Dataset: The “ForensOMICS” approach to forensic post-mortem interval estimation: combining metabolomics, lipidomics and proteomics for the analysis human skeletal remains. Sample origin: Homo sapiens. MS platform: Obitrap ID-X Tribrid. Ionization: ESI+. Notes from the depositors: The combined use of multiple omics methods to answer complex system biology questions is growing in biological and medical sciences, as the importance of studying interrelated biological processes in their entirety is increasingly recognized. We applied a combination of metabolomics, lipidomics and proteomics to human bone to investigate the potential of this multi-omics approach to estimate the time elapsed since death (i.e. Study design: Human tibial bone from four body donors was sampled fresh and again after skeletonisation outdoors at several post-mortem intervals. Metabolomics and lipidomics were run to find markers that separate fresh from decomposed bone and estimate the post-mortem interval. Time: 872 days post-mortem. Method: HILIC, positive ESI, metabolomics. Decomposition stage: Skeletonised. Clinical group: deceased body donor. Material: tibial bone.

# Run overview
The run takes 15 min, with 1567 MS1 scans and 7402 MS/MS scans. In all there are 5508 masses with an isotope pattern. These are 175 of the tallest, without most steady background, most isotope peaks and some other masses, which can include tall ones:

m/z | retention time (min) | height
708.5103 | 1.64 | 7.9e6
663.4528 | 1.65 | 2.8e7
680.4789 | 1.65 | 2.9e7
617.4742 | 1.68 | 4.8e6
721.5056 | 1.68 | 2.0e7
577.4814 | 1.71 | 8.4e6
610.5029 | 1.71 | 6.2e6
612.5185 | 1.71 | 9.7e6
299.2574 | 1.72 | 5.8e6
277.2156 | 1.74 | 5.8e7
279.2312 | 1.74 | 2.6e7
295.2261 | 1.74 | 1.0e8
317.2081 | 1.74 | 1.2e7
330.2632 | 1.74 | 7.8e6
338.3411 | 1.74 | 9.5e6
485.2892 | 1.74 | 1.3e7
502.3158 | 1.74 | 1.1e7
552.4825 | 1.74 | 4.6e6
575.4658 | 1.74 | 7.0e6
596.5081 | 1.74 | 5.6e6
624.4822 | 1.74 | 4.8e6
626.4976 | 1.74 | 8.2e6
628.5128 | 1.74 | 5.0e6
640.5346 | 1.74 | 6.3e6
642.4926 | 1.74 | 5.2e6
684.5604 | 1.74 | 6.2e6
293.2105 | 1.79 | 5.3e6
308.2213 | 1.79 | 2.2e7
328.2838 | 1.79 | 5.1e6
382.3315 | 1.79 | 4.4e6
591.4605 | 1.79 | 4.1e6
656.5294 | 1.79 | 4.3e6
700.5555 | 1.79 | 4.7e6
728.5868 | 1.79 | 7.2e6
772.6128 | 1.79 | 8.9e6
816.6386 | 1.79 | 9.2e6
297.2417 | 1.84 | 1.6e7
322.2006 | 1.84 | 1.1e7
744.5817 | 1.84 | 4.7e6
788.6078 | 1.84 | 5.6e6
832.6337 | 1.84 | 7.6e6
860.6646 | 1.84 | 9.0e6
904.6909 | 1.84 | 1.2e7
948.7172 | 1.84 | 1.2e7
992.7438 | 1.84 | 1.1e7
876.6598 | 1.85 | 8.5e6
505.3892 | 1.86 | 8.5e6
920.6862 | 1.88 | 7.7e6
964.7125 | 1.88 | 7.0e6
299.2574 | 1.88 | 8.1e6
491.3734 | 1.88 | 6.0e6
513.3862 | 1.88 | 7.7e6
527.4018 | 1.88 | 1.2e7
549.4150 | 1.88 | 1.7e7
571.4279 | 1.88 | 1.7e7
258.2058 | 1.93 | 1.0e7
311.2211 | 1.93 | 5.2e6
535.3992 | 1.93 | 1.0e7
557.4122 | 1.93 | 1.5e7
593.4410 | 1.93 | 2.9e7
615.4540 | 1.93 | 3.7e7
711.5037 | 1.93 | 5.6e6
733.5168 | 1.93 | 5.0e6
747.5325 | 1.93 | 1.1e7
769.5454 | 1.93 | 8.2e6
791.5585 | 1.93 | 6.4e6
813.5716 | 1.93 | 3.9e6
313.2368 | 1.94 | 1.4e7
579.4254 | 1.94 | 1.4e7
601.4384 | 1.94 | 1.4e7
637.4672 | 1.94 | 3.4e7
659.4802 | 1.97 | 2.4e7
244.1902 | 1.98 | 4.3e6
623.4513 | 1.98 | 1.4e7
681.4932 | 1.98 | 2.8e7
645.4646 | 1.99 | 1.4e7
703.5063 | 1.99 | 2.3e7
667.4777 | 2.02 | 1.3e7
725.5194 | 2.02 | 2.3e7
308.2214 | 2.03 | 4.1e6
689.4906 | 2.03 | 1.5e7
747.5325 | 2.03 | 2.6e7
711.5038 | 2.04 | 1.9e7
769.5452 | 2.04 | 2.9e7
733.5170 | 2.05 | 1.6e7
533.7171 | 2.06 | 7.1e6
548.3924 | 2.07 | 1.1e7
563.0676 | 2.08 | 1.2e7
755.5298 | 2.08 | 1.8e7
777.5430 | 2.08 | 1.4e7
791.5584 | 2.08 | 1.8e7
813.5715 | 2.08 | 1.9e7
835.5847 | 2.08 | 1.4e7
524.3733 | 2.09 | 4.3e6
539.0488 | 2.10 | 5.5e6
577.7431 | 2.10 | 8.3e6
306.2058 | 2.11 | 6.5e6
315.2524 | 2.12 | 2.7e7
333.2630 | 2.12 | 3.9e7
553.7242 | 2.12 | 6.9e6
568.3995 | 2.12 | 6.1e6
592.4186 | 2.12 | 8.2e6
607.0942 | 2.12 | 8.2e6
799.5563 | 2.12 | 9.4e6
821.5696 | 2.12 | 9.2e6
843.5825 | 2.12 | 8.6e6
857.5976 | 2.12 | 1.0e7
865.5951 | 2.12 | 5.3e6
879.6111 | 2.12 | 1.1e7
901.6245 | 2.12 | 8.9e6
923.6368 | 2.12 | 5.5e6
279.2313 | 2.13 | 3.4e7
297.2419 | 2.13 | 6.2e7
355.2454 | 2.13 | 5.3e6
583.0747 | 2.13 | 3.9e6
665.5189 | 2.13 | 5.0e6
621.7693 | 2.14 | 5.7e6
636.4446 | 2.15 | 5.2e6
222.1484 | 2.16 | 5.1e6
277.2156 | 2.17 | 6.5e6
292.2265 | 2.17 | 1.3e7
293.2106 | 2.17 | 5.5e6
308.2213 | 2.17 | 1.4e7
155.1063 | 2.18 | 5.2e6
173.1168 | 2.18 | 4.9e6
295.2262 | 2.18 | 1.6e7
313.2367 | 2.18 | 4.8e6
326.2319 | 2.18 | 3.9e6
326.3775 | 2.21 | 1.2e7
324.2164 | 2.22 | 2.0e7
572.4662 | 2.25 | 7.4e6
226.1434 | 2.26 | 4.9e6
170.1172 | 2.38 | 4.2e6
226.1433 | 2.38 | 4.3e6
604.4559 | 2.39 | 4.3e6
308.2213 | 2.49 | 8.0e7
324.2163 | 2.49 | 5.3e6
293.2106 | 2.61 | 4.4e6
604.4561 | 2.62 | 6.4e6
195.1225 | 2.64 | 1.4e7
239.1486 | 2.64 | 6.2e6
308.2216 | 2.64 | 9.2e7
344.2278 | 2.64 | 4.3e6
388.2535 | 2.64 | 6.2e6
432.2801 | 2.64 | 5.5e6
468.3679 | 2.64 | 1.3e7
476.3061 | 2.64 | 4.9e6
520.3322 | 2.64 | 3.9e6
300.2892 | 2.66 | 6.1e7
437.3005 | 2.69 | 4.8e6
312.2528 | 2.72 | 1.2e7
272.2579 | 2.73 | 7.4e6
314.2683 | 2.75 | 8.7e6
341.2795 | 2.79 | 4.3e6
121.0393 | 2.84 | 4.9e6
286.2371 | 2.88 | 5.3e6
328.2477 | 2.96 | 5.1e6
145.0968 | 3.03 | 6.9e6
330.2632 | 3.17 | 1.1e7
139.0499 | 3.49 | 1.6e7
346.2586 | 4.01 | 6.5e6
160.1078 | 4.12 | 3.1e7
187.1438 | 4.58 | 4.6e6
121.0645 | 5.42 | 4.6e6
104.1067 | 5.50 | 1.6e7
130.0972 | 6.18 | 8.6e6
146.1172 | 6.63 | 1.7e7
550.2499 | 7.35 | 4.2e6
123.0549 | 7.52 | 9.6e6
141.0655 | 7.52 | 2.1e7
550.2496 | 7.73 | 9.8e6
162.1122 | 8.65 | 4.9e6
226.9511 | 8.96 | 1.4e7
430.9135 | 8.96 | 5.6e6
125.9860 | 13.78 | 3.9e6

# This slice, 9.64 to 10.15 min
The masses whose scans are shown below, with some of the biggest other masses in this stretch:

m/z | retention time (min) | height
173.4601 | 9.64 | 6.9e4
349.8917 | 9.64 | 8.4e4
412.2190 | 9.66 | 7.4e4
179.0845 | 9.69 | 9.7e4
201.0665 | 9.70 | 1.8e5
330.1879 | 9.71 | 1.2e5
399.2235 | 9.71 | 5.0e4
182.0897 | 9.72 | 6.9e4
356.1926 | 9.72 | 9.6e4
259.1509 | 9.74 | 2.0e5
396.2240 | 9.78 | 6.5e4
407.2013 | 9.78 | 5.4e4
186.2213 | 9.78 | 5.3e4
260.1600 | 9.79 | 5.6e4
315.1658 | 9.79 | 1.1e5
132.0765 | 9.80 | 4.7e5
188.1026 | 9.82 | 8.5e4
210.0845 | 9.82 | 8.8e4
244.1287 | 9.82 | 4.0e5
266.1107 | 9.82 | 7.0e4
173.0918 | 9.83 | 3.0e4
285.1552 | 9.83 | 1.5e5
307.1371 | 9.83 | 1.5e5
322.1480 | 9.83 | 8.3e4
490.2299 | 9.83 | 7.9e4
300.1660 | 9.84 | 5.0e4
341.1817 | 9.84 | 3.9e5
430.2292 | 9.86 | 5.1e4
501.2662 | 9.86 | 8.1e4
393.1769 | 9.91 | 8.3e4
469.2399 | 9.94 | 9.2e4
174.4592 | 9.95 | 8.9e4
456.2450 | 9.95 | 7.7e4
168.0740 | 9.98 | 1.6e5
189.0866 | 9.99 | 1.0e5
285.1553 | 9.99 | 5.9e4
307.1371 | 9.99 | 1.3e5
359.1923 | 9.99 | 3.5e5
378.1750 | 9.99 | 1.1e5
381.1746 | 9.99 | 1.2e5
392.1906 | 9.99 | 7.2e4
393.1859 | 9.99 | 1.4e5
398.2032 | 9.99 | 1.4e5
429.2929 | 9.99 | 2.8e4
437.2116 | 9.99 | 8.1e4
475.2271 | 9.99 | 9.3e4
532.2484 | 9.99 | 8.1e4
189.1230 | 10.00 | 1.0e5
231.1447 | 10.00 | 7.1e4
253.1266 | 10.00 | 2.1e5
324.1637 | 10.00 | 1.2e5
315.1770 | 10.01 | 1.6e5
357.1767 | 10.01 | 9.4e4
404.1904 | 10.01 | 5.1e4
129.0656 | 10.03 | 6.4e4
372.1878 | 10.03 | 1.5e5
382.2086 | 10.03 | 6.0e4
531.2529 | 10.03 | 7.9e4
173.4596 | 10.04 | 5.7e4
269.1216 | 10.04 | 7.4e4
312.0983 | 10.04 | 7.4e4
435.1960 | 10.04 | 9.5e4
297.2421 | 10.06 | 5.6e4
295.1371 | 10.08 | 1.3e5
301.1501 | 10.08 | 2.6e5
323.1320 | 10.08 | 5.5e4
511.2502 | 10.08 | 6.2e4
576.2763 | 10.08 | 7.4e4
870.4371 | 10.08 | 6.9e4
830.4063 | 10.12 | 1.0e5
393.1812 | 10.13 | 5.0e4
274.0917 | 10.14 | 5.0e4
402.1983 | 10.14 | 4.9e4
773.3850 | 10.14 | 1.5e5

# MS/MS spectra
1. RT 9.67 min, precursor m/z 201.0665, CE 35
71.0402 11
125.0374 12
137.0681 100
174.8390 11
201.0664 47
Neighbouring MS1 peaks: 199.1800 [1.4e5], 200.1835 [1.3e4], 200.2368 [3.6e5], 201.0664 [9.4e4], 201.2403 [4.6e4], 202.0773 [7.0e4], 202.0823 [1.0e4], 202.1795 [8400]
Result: Ion C6H14N2NaO2S+, likely [M+Na]+ of C6H14N2O2S; structure open. Another ion of the same compound would help confirm this. (p = 0.91).
Annotated peaks: 125.0374 C2H9N2O2S+ loss of C4H5Na; 137.0681 C5H10N2NaO+ loss of CH4OS; 201.0664 C6H14N2NaO2S+ precursor

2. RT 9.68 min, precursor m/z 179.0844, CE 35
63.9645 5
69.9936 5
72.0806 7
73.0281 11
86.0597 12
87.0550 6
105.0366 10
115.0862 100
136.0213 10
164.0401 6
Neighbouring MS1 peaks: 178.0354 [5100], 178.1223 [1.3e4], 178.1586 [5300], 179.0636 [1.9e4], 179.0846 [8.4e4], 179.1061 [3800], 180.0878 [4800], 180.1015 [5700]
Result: Comes out with scan 1, and the two masses fit one molecule, C6H14N2O2S, as [M+Na]+ there and [M+H]+ here. That would make the ion C6H15N2O2S+.
Candidates for C6H14N2O2S [M+H]+, with the chance of each: 2-amino-N-(3-methylsulfinylpropyl)acetamide, CS(=O)CCCNC(=O)CN, p=0.32; not listed, p=0.68
Annotated peaks: 72.0806 C4H10N+ loss of C2H5NO2S; 73.0281 C3H5O2+ loss of C3H10N2S; 86.0597 C4H8NO+ loss of C2H7NOS; 87.0550 C3H7N2O+ loss of C3H8OS; 105.0366 C4H9OS+ loss of C2H6N2O; 115.0862 C5H11N2O+ loss of CH4OS

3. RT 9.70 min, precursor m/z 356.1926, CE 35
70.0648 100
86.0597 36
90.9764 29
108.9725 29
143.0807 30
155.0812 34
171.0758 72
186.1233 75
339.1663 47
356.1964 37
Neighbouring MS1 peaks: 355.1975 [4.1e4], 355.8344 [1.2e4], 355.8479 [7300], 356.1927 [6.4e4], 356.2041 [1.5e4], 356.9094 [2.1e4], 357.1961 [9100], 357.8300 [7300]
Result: Ion C15H26N5O5+, likely [M+H]+ of C15H25N5O5; structure open. (p = 0.94).
Annotated peaks: 70.0648 C4H8N+; 86.0597 C4H8NO+; 143.0807 C6H11N2O2+; 155.0812 C7H11N2O2+; 171.0758 C7H11N2O3+ loss of C8H15N3O2; 186.1233 C8H16N3O2+ loss of C7H10N2O3

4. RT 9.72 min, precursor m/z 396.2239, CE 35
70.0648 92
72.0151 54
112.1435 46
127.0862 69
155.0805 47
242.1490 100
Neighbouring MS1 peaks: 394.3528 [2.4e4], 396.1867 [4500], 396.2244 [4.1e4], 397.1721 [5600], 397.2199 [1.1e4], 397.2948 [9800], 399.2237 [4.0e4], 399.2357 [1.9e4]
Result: Ion C18H30N5O5+, likely [M+H]+ of C18H29N5O5; structure open. (p = 0.91).
Candidates for C18H29N5O5 [M+H]+, with the chance of each: NCC(=O)N1CCCC1C(=O)N1CC(O)CC1C(=O)NCC(=O)N1CCCC1 (in silico), p=0.15; not listed, p=0.85
Annotated peaks: 70.0648 C4H8N+; 127.0862 C6H11N2O+; 155.0805 C7H11N2O2+; 242.1490 C11H20N3O3+ loss of C7H10N2O2

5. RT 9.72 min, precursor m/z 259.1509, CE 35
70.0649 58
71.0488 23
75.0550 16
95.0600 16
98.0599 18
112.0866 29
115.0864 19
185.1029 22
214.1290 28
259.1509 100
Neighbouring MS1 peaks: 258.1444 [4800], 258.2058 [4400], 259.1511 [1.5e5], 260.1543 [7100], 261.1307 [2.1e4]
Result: Ion C9H19N6O3+, likely [M+H]+ of C9H18N6O3; structure open. (p = 0.97). Class: Carboxylic acids and derivatives.
Candidates for C9H18N6O3 [M+H]+, with the chance of each: NC(=O)C(CCCN=C(N)N)NC(=O)CNC=O, p=0.16; NC(=O)CNC(=O)C(CCCN=C(N)N)NC=O (in silico), p=0.14; NCC(=O)NC(CCCN=C(N)N)C(=O)NC=O (in silico), p=0.03; not listed, p=0.67
Annotated peaks: 70.0649 C4H8N+ loss of C5H11N5O3; 71.0488 C4H7O+ loss of C5H12N6O2; 75.0550 C2H7N2O+ loss of C7H12N4O2; 95.0600 C5H7N2+ loss of C4H12N4O3; 98.0599 C5H8NO+ loss of C4H11N5O2; 112.0866 C5H10N3+ loss of C4H9N3O3; 115.0864 C5H11N2O+ loss of C4H8N4O2; 185.1029 C7H13N4O2+ loss of C2H6N2O; 214.1290 C8H16N5O2+ loss of CH3NO; 259.1509 C9H19N6O3+ precursor

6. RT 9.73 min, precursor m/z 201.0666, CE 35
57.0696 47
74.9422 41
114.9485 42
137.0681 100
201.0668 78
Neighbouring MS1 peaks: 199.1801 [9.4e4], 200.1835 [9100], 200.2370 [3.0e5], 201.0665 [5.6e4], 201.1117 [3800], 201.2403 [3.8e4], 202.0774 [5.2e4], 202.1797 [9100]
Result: Ion C6H14N2NaO2S+, likely [M+Na]+ of C6H14N2O2S; structure open. Another ion of the same compound would help confirm this. (p = 0.91).
Annotated peaks: 57.0696 C4H9+ loss of C2H5N2NaO2S; 137.0681 C5H10N2NaO+ loss of CH4OS; 201.0668 C6H14N2NaO2S+ precursor

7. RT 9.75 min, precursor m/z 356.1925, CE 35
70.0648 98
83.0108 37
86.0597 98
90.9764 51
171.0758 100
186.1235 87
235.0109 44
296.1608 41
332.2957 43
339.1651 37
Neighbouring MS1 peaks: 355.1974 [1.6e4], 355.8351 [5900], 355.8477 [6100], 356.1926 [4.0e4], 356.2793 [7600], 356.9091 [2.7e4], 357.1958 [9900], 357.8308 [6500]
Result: Ion C15H26N5O5+, likely [M+H]+ of C15H25N5O5; structure open. (p = 0.91). Class: Carboxylic acids and derivatives.
Annotated peaks: 70.0648 C4H8N+; 86.0597 C4H8NO+; 171.0758 C7H11N2O3+ loss of C8H15N3O2; 186.1235 C8H16N3O2+ loss of C7H10N2O3; 339.1651 C15H23N4O5+ loss of NH3

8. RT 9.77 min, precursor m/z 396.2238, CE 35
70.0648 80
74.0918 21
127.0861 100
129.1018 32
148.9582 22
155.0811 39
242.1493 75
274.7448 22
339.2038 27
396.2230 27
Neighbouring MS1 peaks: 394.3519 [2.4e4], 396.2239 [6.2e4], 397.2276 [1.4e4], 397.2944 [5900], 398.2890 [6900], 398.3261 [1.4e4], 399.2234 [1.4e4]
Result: Ion C18H30N5O5+, likely [M+H]+ of C18H29N5O5; structure open. (p = 0.93). Class: Carboxylic acids and derivatives.
Candidates for C18H29N5O5 [M+H]+, with the chance of each: NCC(=O)N1CCCC1C(=O)N1CC(O)CC1C(=O)NCC(=O)N1CCCC1 (in silico), p=0.15; not listed, p=0.85
Annotated peaks: 70.0648 C4H8N+; 127.0861 C6H11N2O+; 129.1018 C6H13N2O+; 155.0811 C7H11N2O2+; 242.1493 C11H20N3O3+ loss of C7H10N2O2; 396.2230 C18H30N5O5+ precursor

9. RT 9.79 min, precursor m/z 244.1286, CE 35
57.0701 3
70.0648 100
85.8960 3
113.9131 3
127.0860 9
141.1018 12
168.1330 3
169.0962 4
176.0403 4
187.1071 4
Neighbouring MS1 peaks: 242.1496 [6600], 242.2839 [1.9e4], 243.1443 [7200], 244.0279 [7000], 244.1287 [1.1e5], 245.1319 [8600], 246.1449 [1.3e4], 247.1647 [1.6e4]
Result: Composition C10H18N3O4+; not identified further. (p = 1.00).
Annotated peaks: 70.0648 C4H8N+ loss of C6H10N2O4; 127.0860 C6H11N2O+ loss of C4H7NO3; 141.1018 C7H13N2O+ loss of C3H5NO3; 169.0962 C8H13N2O2+ loss of C2H5NO2; 187.1071 C8H15N2O3+ loss of C2H3NO

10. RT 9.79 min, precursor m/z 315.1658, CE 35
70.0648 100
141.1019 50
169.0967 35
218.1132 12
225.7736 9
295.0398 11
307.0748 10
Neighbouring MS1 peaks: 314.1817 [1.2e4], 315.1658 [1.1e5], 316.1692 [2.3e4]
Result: Ion C13H23N4O5+, likely [M+H]+ of C13H22N4O5; structure open. (p = 0.97).
Annotated peaks: 70.0648 C4H8N+; 141.1019 C7H13N2O+ loss of C6H10N2O4; 169.0967 C8H13N2O2+ loss of C5H10N2O3; 218.1132 C8H16N3O4+ loss of C5H7NO

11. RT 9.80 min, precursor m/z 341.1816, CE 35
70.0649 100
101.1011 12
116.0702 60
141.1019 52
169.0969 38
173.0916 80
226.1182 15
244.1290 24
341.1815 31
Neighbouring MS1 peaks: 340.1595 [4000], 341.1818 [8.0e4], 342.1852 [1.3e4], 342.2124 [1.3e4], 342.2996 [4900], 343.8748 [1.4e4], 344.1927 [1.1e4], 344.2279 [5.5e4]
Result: Ion C15H25N4O5+, likely [M+H]+ of C15H24N4O5; structure open. (p = 1.00). Class: Polypeptides.
Candidates for C15H24N4O5 [M+H]+, with the chance of each: CC(NC(=O)C1CCCN1)C(=O)NCC(=O)N1CCCC1C(=O)O (in silico), p=0.23; not listed, p=0.77
Annotated peaks: 70.0649 C4H8N+; 116.0702 C5H10NO2+; 141.1019 C7H13N2O+; 169.0969 C8H13N2O2+ loss of C7H12N2O3; 173.0916 C7H13N2O3+ loss of C8H12N2O2; 226.1182 C10H16N3O3+ loss of C5H9NO2; 244.1290 C10H18N3O4+ loss of C5H7NO; 341.1815 C15H25N4O5+ precursor

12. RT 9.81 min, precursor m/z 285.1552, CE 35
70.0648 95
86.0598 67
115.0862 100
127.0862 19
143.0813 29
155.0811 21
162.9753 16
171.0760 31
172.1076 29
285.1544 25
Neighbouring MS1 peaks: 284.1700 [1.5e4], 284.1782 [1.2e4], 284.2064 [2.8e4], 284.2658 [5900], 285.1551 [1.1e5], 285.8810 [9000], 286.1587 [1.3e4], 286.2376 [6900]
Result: Ion C12H21N4O4+, likely [M+H]+ of C12H20N4O4; structure open. (p = 0.97).
Candidates for C12H20N4O4 [M+H]+, with the chance of each: NC(=O)C1CCCN1C(=O)CNC(=O)C1CC(O)CN1 (in silico), p=0.21; not listed, p=0.79
Annotated peaks: 70.0648 C4H8N+; 86.0598 C4H8NO+ loss of C8H13N3O3; 115.0862 C5H11N2O+ loss of C7H10N2O3; 127.0862 C6H11N2O+ loss of C6H10N2O3; 143.0813 C6H11N2O2+ loss of C6H10N2O2; 155.0811 C7H11N2O2+ loss of C5H10N2O2; 171.0760 C7H11N2O3+ loss of C5H10N2O; 172.1076 C7H14N3O2+ loss of C5H7NO2; 285.1544 C12H21N4O4+ precursor

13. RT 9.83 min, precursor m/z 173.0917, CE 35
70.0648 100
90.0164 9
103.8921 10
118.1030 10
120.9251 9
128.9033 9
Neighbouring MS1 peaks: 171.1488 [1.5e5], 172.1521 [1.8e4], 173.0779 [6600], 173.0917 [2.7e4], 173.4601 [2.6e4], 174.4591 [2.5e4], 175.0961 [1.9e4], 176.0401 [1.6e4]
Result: Elutes with scan 11, whose fragments include this mass, so it may be a piece broken off in the ion source. From this scan alone: Composition C7H13N2O3+; not identified further. (p = 0.99). Class: Carboxylic acids and derivatives. Possibly formed in the source.
Annotated peaks: 70.0648 C4H8N+ loss of C3H5NO3

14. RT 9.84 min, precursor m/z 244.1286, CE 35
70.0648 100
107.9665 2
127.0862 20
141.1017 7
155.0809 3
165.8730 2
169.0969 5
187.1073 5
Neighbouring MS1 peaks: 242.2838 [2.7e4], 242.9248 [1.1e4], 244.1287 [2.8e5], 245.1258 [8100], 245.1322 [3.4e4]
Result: Comes out with scan 11, whose fragments include this mass, so it may be a piece formed before the scan. Going by this scan only: Composition C10H18N3O4+; not identified further. (p = 1.00).
Annotated peaks: 70.0648 C4H8N+ loss of C6H10N2O4; 127.0862 C6H11N2O+ loss of C4H7NO3; 141.1017 C7H13N2O+ loss of C3H5NO3; 169.0969 C8H13N2O2+ loss of C2H5NO2; 187.1073 C8H15N2O3+ loss of C2H3NO

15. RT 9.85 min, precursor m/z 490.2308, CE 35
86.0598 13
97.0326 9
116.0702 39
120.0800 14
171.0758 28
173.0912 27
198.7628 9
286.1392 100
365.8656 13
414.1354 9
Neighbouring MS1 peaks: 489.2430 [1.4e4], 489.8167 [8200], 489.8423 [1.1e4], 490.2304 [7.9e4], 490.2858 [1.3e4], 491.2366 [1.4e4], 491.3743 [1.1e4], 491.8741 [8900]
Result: Unknown.

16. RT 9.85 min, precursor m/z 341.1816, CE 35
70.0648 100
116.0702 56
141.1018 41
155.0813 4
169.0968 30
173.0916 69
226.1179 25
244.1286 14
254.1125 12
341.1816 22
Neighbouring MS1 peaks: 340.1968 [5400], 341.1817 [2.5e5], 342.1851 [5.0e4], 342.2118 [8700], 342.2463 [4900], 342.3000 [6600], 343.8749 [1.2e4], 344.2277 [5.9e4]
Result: Ion C15H25N4O5+, likely [M+H]+ of C15H24N4O5; structure open. (p = 1.00). Class: Polypeptides.
Candidates for C15H24N4O5 [M+H]+, with the chance of each: CC(NC(=O)C1CCCN1)C(=O)NCC(=O)N1CCCC1C(=O)O (in silico), p=0.23; not listed, p=0.77
Annotated peaks: 70.0648 C4H8N+; 116.0702 C5H10NO2+; 141.1018 C7H13N2O+; 155.0813 C7H11N2O2+ loss of C8H14N2O3; 169.0968 C8H13N2O2+ loss of C7H12N2O3; 173.0916 C7H13N2O3+ loss of C8H12N2O2; 226.1179 C10H16N3O3+ loss of C5H9NO2; 244.1286 C10H18N3O4+ loss of C5H7NO; 254.1125 C11H16N3O4+ loss of C4H9NO; 341.1816 C15H25N4O5+ precursor

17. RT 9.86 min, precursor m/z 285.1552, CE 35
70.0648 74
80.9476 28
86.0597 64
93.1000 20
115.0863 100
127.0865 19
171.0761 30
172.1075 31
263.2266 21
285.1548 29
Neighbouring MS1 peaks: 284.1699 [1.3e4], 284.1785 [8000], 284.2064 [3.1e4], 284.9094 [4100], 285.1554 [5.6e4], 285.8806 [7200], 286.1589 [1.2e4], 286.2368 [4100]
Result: Ion C12H21N4O4+, likely [M+H]+ of C12H20N4O4; structure open. (p = 0.96). Class: Carboxylic acids and derivatives.
Candidates for C12H20N4O4 [M+H]+, with the chance of each: NC(=O)C1CCCN1C(=O)CNC(=O)C1CC(O)CN1 (in silico), p=0.21; not listed, p=0.79
Annotated peaks: 70.0648 C4H8N+; 86.0597 C4H8NO+ loss of C8H13N3O3; 115.0863 C5H11N2O+ loss of C7H10N2O3; 127.0865 C6H11N2O+ loss of C6H10N2O3; 171.0761 C7H11N2O3+ loss of C5H10N2O; 172.1075 C7H14N3O2+ loss of C5H7NO2; 285.1548 C12H21N4O4+ precursor

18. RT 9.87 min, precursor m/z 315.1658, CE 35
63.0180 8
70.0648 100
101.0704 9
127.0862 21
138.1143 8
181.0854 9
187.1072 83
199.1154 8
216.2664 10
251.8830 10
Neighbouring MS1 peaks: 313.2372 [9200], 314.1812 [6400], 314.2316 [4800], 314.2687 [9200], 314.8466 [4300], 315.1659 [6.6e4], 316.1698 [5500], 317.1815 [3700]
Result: Ion C13H23N4O5+, likely [M+H]+ of C13H22N4O5; structure open. (p = 0.96). Class: Polypeptides.
Candidates for C13H22N4O5 [M+H]+, with the chance of each: CC(N)C(=O)NCC(=O)N1CCCC1C(=O)NC(C)C(=O)O (in silico), p=0.21; not listed, p=0.79
Annotated peaks: 70.0648 C4H8N+; 101.0704 C4H9N2O+; 127.0862 C6H11N2O+ loss of C7H12N2O4; 181.0854 C10H13O3+ loss of C3H10N4O2; 187.1072 C8H15N2O3+ loss of C5H8N2O2

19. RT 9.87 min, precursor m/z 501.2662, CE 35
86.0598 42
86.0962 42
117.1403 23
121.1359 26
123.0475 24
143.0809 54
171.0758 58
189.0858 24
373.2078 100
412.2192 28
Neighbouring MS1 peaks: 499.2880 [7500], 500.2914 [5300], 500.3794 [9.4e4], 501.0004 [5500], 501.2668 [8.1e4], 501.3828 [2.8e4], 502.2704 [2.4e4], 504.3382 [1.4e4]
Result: No confident match or formula.

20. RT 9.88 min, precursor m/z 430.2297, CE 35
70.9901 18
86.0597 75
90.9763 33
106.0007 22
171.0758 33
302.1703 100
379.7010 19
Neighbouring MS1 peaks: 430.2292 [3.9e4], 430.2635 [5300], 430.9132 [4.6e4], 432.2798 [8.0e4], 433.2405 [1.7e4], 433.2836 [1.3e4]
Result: Ion C18H32N5O7+, likely [M+H]+ of C18H31N5O7; structure open. (p = 0.91). Class: Carboxylic acids and derivatives.
Annotated peaks: 86.0597 C4H8NO+; 171.0758 C7H11N2O3+; 302.1703 C13H24N3O5+ loss of C5H8N2O2

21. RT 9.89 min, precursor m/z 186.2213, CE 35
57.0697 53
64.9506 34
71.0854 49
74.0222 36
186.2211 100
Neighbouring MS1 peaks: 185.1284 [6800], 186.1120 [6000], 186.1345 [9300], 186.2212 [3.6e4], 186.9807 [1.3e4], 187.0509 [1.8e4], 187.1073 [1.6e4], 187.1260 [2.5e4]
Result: Composition C12H28N+; not identified further. (p = 1.00). Class: Organonitrogen compounds.
Annotated peaks: 57.0697 C4H9+ loss of C8H19N; 71.0854 C5H11+ loss of C7H17N; 186.2211 C12H28N+ precursor

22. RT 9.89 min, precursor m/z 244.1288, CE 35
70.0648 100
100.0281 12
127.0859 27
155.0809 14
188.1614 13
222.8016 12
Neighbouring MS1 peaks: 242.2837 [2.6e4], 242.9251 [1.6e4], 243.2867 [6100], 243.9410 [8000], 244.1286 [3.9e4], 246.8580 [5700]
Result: Comes out with scan 11, whose fragments include this mass, so it may be a piece formed before the scan. Without that clue: Ion C10H18N3O4+, likely [M+H]+ of C10H17N3O4; structure open. (p = 0.96).
Candidates for C10H17N3O4 [M+H]+, with the chance of each: Gly-Pro-Ala, CC(NC(=O)C1CCCN1C(=O)CN)C(=O)O, p=0.21; Pro-Ala-Gly, CC(NC(=O)C1CCCN1)C(=O)NCC(=O)O, p=0.05; not listed, p=0.74
Annotated peaks: 70.0648 C4H8N+ loss of C6H10N2O4; 127.0859 C6H11N2O+ loss of C4H7NO3; 155.0809 C7H11N2O2+ loss of C3H7NO2

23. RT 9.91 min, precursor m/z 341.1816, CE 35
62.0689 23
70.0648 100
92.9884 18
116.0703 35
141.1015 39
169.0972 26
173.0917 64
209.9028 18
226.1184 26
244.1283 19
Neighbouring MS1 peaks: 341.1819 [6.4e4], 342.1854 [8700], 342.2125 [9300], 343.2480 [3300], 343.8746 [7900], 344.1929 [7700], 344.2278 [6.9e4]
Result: Ion C15H25N4O5+, likely [M+H]+ of C15H24N4O5; structure open. (p = 0.98).
Candidates for C15H24N4O5 [M+H]+, with the chance of each: CC(NC(=O)C1CCCN1)C(=O)NCC(=O)N1CCCC1C(=O)O (in silico), p=0.23; not listed, p=0.77
Annotated peaks: 70.0648 C4H8N+; 116.0703 C5H10NO2+; 141.1015 C7H13N2O+; 169.0972 C8H13N2O2+ loss of C7H12N2O3; 173.0917 C7H13N2O3+ loss of C8H12N2O2; 226.1184 C10H16N3O3+ loss of C5H9NO2; 244.1283 C10H18N3O4+ loss of C5H7NO

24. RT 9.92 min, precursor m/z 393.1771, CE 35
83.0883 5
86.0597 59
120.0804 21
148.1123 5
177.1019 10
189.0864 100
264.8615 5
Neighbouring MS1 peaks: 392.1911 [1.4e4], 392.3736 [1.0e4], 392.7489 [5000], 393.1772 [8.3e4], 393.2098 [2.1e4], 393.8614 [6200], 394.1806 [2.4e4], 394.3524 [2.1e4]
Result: Ion C18H25N4O6+, likely [M+H]+ of C18H24N4O6; structure open. (p = 1.00). Class: Carboxylic acids and derivatives.
Candidates for C18H24N4O6 [M+H]+, with the chance of each: NC(Cc1ccccc1)C(=O)NCC(=O)N1CC(O)CC1C(=O)NCC(=O)O (in silico), p=0.19; NCC(=O)NC(Cc1ccccc1)C(=O)N1CC(O)CC1C(=O)NCC(=O)O (in silico), p=0.03; not listed, p=0.78
Annotated peaks: 86.0597 C4H8NO+; 120.0804 C8H10N+; 148.1123 C10H14N+; 177.1019 C10H13N2O+; 189.0864 C7H13N2O4+

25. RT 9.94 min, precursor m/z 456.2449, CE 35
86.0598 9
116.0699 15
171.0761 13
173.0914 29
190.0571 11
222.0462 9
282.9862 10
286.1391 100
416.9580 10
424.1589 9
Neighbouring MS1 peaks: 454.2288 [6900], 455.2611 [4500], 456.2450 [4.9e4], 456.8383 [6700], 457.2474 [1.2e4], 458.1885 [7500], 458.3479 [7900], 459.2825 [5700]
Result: Ion C20H34N5O7+, likely [M+H]+ of C20H33N5O7; structure open. (p = 0.92). Class: Carboxylic acids and derivatives. A better scan would help confirm this.
Annotated peaks: 86.0598 C4H8NO+; 116.0699 C5H10NO2+; 171.0761 C7H11N2O3+; 173.0914 C7H13N2O3+; 286.1391 C12H20N3O5+ loss of C8H14N2O2

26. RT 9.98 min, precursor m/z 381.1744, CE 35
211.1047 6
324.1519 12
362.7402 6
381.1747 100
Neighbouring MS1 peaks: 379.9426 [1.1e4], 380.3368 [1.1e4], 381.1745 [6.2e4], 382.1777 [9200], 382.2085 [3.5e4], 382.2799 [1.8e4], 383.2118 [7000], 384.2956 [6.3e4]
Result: Ion C15H26N4NaO6+, likely [M+Na]+ of C15H26N4O6; structure open. (p = 0.91). Class: Carboxylic acids and derivatives. Another ion of the same compound would help confirm this.
Annotated peaks: 211.1047 C8H16N2NaO3+ loss of C7H10N2O3; 324.1519 C13H23N3NaO5+ loss of C2H3NO; 381.1747 C15H26N4NaO6+ precursor

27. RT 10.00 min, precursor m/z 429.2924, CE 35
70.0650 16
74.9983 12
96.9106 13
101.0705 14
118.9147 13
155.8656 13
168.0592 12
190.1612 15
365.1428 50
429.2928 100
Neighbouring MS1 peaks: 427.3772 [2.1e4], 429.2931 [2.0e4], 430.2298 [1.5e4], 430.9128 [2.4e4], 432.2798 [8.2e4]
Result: No annotation.

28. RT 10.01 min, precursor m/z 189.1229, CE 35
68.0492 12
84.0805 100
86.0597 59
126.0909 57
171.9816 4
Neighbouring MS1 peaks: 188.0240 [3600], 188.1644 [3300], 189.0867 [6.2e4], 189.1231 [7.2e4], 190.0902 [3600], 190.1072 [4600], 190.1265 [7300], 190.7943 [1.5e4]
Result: Ion C8H17N2O3+, likely [M+H]+ of C8H16N2O3; structure open. (p = 0.70).
Candidates for C8H16N2O3 [M+H]+, with the chance of each: N-alpha-acetyllysine, CC(=O)NC(CCCCN)C(=O)O, p=0.28; not listed, p=0.72
Annotated peaks: 68.0492 C4H6N+ loss of C4H11NO3; 84.0805 C5H10N+ loss of C3H7NO3; 86.0597 C4H8NO+ loss of C4H9NO2; 126.0909 C7H12NO+ loss of CH5NO2

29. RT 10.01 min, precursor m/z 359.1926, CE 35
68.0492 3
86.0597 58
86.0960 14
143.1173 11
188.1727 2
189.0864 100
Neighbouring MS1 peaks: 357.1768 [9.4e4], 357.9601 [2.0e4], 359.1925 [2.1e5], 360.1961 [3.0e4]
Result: Elutes with scan 26, and the two masses fit one molecule, C15H26N4O6, as [M+Na]+ there and [M+H]+ here. That would make the ion C15H27N4O6+.
Candidates for C15H26N4O6 [M+H]+, with the chance of each: CC(C)CC(NC(=O)CN)C(=O)N1CC(O)CC1C(=O)NCC(=O)O (in silico), p=0.10; CCC(C)C(NC(=O)CN)C(=O)N1CC(O)CC1C(=O)NCC(=O)O (in silico), p=0.04; not listed, p=0.86
Annotated peaks: 86.0597 C4H8NO+; 86.0960 C5H12N+; 143.1173 C7H15N2O+; 189.0864 C7H13N2O4+ loss of C8H14N2O2

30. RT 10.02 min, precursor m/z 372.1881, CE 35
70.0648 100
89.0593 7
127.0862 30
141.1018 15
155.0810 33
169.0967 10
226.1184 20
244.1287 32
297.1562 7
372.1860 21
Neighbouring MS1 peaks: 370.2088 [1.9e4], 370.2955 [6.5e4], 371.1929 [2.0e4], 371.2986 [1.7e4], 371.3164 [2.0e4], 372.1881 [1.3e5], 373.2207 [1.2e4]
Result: Ion C15H26N5O6+, likely [M+H]+ of C15H25N5O6; structure open. (p = 0.96). Class: Polypeptides.
Candidates for C15H25N5O6 [M+H]+, with the chance of each: CC(N)C(=O)NCC(=O)N1CCCC1C(=O)NC(C)C(=O)NCC(=O)O (in silico), p=0.21; not listed, p=0.79
Annotated peaks: 70.0648 C4H8N+; 89.0593 C4H9O2+; 127.0862 C6H11N2O+; 141.1018 C7H13N2O+; 155.0810 C7H11N2O2+; 169.0967 C8H13N2O2+; 226.1184 C10H16N3O3+ loss of C5H10N2O3; 244.1287 C10H18N3O4+ loss of C5H8N2O2; 372.1860 C15H26N5O6+ precursor

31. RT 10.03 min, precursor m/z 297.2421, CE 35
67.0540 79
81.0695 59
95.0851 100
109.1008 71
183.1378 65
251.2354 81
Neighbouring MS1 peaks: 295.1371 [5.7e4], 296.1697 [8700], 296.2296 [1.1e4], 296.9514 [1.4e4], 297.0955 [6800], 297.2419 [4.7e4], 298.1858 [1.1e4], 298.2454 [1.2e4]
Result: Composition C18H33O3+; not identified further. (p = 0.98).
Annotated peaks: 67.0540 C5H7+; 81.0695 C6H9+; 95.0851 C7H11+; 109.1008 C8H13+ loss of C10H20O3; 183.1378 C11H19O2+ loss of C7H14O; 251.2354 C17H31O+ loss of CH2O2

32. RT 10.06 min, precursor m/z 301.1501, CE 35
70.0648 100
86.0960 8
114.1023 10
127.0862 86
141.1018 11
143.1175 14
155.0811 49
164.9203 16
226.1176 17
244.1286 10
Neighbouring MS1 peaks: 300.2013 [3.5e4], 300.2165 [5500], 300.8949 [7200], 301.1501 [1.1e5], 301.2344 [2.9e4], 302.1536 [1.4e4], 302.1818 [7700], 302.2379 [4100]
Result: Ion C12H21N4O5+, likely [M+H]+ of C12H20N4O5; structure open. (p = 0.96). Class: Polypeptides.
Candidates for C12H20N4O5 [M+H]+, with the chance of each: CC(NC(=O)C1CCCN1C(=O)CN)C(=O)NCC(=O)O (in silico), p=0.14; not listed, p=0.86
Annotated peaks: 70.0648 C4H8N+; 86.0960 C5H12N+; 114.1023 C5H12N3+ loss of C7H9NO5; 127.0862 C6H11N2O+ loss of C6H10N2O4; 141.1018 C7H13N2O+ loss of C5H8N2O4; 143.1175 C7H15N2O+ loss of C5H6N2O4; 155.0811 C7H11N2O2+ loss of C5H10N2O3; 226.1176 C10H16N3O3+ loss of C2H5NO2; 244.1286 C10H18N3O4+ loss of C2H3NO

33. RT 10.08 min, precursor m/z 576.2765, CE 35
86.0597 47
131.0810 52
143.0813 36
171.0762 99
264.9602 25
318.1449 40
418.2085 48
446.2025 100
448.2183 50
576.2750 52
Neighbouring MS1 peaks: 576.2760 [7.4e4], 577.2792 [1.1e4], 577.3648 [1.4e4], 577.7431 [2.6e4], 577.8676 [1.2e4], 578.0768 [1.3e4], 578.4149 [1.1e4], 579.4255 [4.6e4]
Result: Unknown.

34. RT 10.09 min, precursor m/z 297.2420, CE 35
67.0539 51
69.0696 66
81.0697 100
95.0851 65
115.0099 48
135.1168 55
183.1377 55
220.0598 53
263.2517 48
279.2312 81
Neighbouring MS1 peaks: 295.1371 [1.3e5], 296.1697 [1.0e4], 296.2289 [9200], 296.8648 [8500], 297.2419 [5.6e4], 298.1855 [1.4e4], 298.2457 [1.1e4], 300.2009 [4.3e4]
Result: Composition C18H33O3+; not identified further. (p = 1.00).
Annotated peaks: 67.0539 C5H7+; 69.0696 C5H9+; 81.0697 C6H9+; 95.0851 C7H11+; 135.1168 C10H15+ loss of C8H18O3; 183.1377 C11H19O2+ loss of C7H14O; 279.2312 C18H31O2+ loss of H2O

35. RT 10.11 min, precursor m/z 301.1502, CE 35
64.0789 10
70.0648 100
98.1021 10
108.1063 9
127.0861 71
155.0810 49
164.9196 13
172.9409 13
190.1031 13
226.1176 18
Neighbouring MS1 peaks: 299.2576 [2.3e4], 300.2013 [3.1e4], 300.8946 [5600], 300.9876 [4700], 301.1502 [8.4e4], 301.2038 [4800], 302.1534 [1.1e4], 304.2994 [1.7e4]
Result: Ion C12H21N4O5+, likely [M+H]+ of C12H20N4O5; structure open. (p = 0.95). Class: Polypeptides.
Candidates for C12H20N4O5 [M+H]+, with the chance of each: CC(NC(=O)C1CCCN1C(=O)CN)C(=O)NCC(=O)O (in silico), p=0.14; not listed, p=0.86
Annotated peaks: 70.0648 C4H8N+; 127.0861 C6H11N2O+ loss of C6H10N2O4; 155.0810 C7H11N2O2+ loss of C5H10N2O3; 226.1176 C10H16N3O3+ loss of C2H5NO2

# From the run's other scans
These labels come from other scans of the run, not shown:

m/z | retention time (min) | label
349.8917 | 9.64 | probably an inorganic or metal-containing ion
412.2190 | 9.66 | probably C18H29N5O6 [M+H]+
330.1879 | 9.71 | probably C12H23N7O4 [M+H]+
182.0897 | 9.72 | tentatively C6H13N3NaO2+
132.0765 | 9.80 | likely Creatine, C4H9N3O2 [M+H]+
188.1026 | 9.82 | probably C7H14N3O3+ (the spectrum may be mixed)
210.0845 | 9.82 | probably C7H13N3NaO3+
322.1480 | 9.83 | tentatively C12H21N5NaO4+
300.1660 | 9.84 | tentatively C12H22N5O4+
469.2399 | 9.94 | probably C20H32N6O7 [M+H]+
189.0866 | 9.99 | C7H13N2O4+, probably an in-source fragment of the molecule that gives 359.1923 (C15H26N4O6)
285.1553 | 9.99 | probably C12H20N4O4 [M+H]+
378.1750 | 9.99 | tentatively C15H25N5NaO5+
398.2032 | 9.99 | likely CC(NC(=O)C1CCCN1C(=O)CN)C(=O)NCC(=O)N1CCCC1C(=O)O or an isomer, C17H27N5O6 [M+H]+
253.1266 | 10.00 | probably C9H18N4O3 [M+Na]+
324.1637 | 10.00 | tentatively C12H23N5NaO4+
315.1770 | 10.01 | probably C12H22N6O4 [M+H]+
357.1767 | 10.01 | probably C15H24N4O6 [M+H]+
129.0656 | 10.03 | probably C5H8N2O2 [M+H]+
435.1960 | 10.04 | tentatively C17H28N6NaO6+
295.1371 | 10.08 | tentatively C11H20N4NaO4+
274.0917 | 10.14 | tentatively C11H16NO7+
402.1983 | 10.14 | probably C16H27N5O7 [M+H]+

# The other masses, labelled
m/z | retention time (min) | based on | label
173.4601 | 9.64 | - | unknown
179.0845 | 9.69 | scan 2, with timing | probably [M+H]+ of the molecule that gives 201.0665 (C6H14N2O2S)
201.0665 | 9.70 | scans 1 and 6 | probably C6H14N2O2S [M+Na]+
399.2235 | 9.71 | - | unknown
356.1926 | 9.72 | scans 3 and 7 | probably C15H25N5O5 [M+H]+
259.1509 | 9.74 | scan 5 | probably C9H18N6O3 [M+H]+
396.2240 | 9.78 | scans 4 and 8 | probably C18H29N5O5 [M+H]+
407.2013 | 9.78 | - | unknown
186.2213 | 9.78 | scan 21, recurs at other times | C12H28N+ (perhaps background, or a peak's tail)
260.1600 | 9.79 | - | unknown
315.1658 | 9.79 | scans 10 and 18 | probably C13H22N4O5 [M+H]+
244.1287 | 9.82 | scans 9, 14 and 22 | probably C10H17N3O4 [M+H]+
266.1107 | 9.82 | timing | probably [M+Na]+ of the molecule that gives 244.1287 (C10H17N3O4)
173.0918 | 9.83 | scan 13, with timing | C7H13N2O3+, probably an in-source fragment of the molecule that gives 341.1817 (C15H24N4O5)
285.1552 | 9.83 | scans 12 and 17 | probably C12H20N4O4 [M+H]+
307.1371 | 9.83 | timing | probably [M+Na]+ of the molecule that gives 285.1552 (C12H20N4O4)
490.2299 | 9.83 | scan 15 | unknown
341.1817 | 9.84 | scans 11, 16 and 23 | probably C15H24N4O5 [M+H]+
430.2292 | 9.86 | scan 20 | probably C18H31N5O7 [M+H]+
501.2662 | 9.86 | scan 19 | unknown
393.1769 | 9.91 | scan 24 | probably C18H24N4O6 [M+H]+
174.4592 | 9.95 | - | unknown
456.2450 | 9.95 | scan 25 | probably C20H33N5O7 [M+H]+
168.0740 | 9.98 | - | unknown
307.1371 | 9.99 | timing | probably [M+Na]+ of the molecule that gives 285.1553 (C12H20N4O4)
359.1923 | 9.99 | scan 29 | probably C15H26N4O6 [M+H]+
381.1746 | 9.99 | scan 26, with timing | probably [M+Na]+ of the molecule that gives 359.1923 (C15H26N4O6)
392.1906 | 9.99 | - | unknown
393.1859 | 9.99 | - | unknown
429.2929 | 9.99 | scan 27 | unknown
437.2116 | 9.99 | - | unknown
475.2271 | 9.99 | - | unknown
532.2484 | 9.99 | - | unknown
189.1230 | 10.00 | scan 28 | probably C8H16N2O3 [M+H]+
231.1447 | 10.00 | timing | probably [M+H]+ of the molecule that gives 253.1266 (C9H18N4O3)
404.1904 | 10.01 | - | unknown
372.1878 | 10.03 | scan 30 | probably C15H25N5O6 [M+H]+
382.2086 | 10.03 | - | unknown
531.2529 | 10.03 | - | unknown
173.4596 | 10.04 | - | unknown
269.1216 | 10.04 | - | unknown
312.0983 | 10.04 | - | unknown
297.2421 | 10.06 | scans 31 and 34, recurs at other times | C18H33O3+ (perhaps background, or a peak's tail)
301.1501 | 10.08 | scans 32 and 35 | probably C12H20N4O5 [M+H]+
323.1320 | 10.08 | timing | probably [M+Na]+ of the molecule that gives 301.1501 (C12H20N4O5)
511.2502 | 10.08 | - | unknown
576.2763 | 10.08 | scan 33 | unknown
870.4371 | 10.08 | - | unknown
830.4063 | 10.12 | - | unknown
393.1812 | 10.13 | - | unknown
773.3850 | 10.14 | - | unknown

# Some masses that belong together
- At 9.70 min, 2 masses probably come from one molecule, C6H14N2O2S: 201.0665 [M+Na]+ and 179.0845 [M+H]+.
- At 9.82 min, 2 masses probably come from one molecule, C10H17N3O4: 244.1287 [M+H]+ and 266.1107 [M+Na]+.
- At 9.83 min, 2 masses probably come from one molecule, C12H20N4O4: 285.1552 [M+H]+ and 307.1371 [M+Na]+.
- At 9.84 min, 2 masses probably come from one molecule, C15H24N4O5: 341.1817 [M+H]+ and 173.0918 fragment.
- At 9.99 min, 3 masses probably come from one molecule, C15H26N4O6: 359.1923 [M+H]+, 381.1746 [M+Na]+ and 189.0866 fragment.
- At 9.99 min, 2 masses probably come from one molecule, C12H20N4O4: 285.1553 [M+H]+ and 307.1371 [M+Na]+.
- At 10.00 min, 2 masses probably come from one molecule, C9H18N4O3: 253.1266 [M+Na]+ and 231.1447 [M+H]+.
- At 10.08 min, 2 masses probably come from one molecule, C12H20N4O5: 301.1501 [M+H]+ and 323.1320 [M+Na]+.